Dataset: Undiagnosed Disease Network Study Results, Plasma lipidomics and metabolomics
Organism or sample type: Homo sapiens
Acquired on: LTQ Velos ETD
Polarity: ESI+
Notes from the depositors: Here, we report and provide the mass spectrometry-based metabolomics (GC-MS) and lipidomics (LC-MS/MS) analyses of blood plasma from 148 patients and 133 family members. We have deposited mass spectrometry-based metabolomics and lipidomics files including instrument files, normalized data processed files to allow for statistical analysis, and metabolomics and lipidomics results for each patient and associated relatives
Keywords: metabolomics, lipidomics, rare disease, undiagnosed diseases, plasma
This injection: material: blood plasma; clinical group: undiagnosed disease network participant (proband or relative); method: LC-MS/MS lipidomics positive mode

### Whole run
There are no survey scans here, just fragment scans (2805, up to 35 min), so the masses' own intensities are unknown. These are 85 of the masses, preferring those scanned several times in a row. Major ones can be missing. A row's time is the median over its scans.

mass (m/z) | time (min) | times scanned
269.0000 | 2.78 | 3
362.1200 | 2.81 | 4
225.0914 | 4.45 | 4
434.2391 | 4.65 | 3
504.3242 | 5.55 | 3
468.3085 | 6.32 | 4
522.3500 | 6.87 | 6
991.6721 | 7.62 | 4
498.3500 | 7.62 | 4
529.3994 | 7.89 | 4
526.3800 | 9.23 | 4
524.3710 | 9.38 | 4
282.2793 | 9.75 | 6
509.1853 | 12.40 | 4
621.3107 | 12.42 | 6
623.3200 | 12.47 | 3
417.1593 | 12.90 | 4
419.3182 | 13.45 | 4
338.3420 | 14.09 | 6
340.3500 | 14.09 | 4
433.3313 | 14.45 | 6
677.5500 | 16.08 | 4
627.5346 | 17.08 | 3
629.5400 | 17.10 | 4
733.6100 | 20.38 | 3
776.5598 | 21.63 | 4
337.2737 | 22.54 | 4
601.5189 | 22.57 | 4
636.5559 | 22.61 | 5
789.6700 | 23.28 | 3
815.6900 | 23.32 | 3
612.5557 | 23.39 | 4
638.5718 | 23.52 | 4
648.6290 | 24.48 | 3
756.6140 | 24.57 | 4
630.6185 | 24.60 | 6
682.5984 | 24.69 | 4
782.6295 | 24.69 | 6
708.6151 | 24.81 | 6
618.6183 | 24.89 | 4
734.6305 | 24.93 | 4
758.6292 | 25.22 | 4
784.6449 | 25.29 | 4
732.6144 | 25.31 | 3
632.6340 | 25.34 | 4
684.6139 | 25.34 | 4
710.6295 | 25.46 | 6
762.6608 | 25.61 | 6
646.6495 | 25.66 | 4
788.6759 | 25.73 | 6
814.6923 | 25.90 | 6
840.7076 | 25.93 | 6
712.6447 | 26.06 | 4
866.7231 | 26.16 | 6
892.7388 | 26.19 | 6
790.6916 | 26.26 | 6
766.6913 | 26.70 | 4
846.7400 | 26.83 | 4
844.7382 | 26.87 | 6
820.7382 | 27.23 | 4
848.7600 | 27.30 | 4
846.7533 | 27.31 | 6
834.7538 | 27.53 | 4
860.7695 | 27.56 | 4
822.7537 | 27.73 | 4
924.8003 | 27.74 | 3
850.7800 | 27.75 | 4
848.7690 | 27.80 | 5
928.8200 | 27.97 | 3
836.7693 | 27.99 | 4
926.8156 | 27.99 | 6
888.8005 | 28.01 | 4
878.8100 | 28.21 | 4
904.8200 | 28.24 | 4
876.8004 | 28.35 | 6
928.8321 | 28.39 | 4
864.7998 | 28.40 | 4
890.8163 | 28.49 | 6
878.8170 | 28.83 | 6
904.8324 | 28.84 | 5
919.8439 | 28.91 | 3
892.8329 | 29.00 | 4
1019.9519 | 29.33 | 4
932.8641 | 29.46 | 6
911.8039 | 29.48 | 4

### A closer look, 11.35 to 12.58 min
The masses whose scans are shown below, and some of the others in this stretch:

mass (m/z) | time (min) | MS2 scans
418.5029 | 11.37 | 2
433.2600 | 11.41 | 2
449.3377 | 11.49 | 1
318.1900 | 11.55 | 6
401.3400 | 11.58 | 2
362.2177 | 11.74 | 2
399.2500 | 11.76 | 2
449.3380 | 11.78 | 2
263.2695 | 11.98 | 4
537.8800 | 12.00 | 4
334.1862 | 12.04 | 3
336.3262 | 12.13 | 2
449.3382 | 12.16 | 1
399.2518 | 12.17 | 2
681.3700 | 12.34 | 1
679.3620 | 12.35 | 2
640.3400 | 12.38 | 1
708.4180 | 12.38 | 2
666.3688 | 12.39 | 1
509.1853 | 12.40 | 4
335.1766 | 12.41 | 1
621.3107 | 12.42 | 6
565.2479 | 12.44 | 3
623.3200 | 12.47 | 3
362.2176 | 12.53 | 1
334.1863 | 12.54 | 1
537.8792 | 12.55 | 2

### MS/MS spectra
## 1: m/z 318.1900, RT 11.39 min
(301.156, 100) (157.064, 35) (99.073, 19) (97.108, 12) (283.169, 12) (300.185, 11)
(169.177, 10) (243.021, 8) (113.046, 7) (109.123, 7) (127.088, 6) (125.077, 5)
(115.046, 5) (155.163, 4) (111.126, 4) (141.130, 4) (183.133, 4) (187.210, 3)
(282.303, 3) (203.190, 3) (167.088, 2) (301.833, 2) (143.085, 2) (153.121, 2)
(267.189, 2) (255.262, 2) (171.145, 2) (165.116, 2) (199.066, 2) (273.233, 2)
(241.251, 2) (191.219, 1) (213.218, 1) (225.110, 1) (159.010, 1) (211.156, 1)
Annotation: Ion formula C15H28NO6+; adduct and structure open. This scan alone may not settle the call. Much of the strong signal is not assigned to this ion.

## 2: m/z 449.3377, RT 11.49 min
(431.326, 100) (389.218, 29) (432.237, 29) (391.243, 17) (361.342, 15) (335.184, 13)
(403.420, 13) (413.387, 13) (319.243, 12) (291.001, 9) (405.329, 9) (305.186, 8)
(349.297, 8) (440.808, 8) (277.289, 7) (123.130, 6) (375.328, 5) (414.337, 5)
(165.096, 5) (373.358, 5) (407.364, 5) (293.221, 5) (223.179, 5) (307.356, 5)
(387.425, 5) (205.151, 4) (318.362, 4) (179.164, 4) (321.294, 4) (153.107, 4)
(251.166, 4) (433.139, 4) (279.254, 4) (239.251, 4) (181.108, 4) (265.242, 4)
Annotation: Formula candidates: C26H45N2O4+ 0.78. The first would be C26H44N2O4 as [M+H]+. If C26H45N2O4+: peaks explained: 431.326 C26H43N2O3+, 319.243 C24H31+, 305.186 C17H25N2O3+, 293.221 C17H29N2O2+, 277.289 C20H37+. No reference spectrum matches.

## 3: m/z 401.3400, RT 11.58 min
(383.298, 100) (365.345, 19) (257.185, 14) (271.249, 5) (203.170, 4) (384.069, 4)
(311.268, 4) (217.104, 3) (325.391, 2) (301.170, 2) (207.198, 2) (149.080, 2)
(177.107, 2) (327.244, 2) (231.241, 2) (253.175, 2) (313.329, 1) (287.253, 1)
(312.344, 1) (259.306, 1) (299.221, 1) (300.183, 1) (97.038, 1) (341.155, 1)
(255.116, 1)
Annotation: Ion formula C27H45O2+; adduct and structure open. This scan alone may not settle the call. Much of the strong signal is not assigned to this ion.

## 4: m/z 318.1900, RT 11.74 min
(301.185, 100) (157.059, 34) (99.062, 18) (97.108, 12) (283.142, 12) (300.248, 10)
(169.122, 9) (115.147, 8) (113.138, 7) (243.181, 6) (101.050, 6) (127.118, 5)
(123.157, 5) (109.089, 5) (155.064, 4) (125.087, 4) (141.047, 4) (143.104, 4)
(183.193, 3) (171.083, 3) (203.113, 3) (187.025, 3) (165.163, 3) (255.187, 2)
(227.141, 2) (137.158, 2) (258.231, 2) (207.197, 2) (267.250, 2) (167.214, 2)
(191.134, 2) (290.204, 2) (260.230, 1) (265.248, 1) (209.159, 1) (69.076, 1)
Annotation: Ion formula C15H28NO6+; adduct and structure open. This scan alone may not settle the call. Much of the strong signal is not assigned to this ion.

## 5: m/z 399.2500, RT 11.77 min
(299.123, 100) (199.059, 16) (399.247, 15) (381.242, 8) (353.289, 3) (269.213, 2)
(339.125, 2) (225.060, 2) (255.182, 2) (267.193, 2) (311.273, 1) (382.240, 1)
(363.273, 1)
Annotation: Ion formula C18H40O7P+; adduct and structure open. This scan alone may not settle the call.

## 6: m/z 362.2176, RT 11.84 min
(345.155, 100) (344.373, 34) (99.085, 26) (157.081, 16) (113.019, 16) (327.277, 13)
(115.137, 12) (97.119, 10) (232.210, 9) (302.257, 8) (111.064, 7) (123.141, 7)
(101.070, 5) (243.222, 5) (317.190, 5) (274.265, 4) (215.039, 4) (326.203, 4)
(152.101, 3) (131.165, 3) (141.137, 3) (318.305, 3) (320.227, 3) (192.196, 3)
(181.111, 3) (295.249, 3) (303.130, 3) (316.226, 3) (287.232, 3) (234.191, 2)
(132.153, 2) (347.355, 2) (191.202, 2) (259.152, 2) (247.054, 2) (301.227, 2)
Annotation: Ion formula C17H32NO7+; adduct and structure open. This scan alone may not settle the call.

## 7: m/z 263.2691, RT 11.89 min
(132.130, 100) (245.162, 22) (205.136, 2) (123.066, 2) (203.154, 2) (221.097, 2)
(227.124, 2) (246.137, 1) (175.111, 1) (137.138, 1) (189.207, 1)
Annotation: Best ion formula, uncertain: C14H35N2O2+. This scan alone may not settle the call. Much of the strong signal is not assigned to this ion.

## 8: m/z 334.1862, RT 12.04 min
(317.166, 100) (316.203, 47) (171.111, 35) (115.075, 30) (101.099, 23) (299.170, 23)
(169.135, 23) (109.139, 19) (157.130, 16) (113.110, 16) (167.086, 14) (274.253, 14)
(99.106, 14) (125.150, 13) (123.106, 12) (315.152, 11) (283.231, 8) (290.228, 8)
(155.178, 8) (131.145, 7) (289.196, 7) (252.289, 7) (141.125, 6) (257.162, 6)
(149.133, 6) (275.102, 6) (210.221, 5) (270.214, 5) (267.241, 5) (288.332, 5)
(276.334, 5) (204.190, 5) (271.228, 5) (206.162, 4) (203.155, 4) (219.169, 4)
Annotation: Best ion formula, uncertain: C15H28NO7+. This scan alone may not settle the call.

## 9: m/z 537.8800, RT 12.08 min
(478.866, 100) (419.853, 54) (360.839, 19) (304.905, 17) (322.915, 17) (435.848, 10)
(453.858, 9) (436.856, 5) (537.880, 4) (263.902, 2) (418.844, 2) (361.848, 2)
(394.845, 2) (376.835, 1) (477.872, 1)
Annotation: Reads as inorganic or metal-containing ion. Estimated probability 0.80.

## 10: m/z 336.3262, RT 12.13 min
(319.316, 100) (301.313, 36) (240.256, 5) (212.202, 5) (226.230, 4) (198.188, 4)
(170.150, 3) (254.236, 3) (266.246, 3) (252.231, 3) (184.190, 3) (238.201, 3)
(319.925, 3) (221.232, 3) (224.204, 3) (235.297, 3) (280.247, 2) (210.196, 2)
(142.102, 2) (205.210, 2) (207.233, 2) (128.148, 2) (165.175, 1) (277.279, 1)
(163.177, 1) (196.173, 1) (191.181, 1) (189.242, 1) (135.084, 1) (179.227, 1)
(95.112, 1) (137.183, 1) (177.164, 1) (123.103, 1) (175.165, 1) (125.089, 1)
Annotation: Best ion formula, uncertain: C22H42NO+. This scan alone may not settle the call. Much of the strong signal is not assigned to this ion.

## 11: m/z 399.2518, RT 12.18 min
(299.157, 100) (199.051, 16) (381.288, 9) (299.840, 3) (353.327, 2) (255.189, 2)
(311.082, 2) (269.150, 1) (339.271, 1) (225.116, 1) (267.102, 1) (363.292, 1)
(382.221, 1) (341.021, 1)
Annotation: Ion formula C18H40O7P+; adduct and structure open. This scan alone may not settle the call. Much of the strong signal is not assigned to this ion.

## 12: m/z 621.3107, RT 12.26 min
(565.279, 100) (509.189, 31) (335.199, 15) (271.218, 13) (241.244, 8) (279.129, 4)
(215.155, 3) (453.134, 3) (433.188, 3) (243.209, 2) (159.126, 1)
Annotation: Ion formula C33H51O7P2+; adduct and structure open. This scan alone may not settle the call.

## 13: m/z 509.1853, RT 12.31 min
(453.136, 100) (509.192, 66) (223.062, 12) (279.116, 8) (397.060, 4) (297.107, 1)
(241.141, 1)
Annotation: Formula candidates: C26H29N4O5S+ 0.12. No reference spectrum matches.

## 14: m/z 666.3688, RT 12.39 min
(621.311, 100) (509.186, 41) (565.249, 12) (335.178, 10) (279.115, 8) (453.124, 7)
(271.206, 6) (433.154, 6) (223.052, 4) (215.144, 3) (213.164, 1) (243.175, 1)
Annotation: Neutral losses: C2H7N to 621.311. Formula candidates: C35H58NO7P2+ 0.31. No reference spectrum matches.

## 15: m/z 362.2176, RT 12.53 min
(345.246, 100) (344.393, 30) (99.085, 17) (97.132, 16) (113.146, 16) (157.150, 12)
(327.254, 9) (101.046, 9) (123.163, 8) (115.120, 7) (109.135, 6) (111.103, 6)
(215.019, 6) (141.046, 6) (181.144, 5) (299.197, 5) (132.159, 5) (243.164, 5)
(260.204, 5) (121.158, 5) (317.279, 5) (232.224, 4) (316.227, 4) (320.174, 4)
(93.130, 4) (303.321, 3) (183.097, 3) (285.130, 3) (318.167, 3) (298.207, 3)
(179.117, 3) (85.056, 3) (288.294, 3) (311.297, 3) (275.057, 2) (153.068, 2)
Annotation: Ion formula C17H32NO7+; adduct and structure open. This scan alone may not settle the call.

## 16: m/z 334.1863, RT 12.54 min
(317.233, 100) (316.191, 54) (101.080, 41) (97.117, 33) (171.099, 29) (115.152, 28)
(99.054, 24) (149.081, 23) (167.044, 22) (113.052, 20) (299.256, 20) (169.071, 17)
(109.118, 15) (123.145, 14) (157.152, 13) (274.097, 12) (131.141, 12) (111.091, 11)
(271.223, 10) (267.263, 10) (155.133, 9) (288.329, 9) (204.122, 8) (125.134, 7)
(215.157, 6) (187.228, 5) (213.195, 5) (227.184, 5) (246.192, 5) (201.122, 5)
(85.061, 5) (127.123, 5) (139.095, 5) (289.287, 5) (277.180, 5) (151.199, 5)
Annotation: Ion formula C15H28NO7+; adduct and structure open. This scan alone may not settle the call.

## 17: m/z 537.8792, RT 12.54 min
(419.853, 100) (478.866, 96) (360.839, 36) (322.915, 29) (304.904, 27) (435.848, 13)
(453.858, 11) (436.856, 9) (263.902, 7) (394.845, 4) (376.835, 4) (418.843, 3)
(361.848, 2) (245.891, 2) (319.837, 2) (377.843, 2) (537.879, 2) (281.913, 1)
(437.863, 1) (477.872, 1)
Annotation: Reads as inorganic or metal-containing ion. Estimated probability 0.80.

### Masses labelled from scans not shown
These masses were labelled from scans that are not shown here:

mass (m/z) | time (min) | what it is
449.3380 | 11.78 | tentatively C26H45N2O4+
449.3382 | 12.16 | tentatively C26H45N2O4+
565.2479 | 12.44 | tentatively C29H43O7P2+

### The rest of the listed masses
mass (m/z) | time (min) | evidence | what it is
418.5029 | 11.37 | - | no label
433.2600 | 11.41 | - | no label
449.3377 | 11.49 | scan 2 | no label
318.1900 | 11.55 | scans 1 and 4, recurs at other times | probably C15H28NO6+ (the spectrum may be mixed) (perhaps background, or a peak's tail)
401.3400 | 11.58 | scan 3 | probably C27H45O2+ (the spectrum may be mixed)
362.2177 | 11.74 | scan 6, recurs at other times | probably C17H32NO7+ (perhaps background, or a peak's tail)
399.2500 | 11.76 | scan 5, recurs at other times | probably C18H40O7P+ (perhaps background, or a peak's tail)
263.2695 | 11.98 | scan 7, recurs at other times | tentatively C14H35N2O2+ (the spectrum may be mixed) (perhaps background, or a peak's tail)
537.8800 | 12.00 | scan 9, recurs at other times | probably an inorganic or metal-containing ion (perhaps background, or a peak's tail)
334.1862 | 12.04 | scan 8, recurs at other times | tentatively C15H28NO7+ (perhaps background, or a peak's tail)
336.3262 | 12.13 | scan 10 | tentatively C22H42NO+ (the spectrum may be mixed)
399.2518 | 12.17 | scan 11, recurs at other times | probably C18H40O7P+ (the spectrum may be mixed) (perhaps background, or a peak's tail)
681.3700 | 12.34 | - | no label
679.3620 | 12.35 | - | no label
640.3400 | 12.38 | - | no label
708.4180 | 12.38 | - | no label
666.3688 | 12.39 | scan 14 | no label
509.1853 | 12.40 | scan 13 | no label
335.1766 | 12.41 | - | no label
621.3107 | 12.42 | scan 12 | probably C33H51O7P2+
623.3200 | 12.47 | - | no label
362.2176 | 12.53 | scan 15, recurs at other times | probably C17H32NO7+ (perhaps background, or a peak's tail)
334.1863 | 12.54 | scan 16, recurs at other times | probably C15H28NO7+ (perhaps background, or a peak's tail)
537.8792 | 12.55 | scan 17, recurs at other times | probably an inorganic or metal-containing ion (perhaps background, or a peak's tail)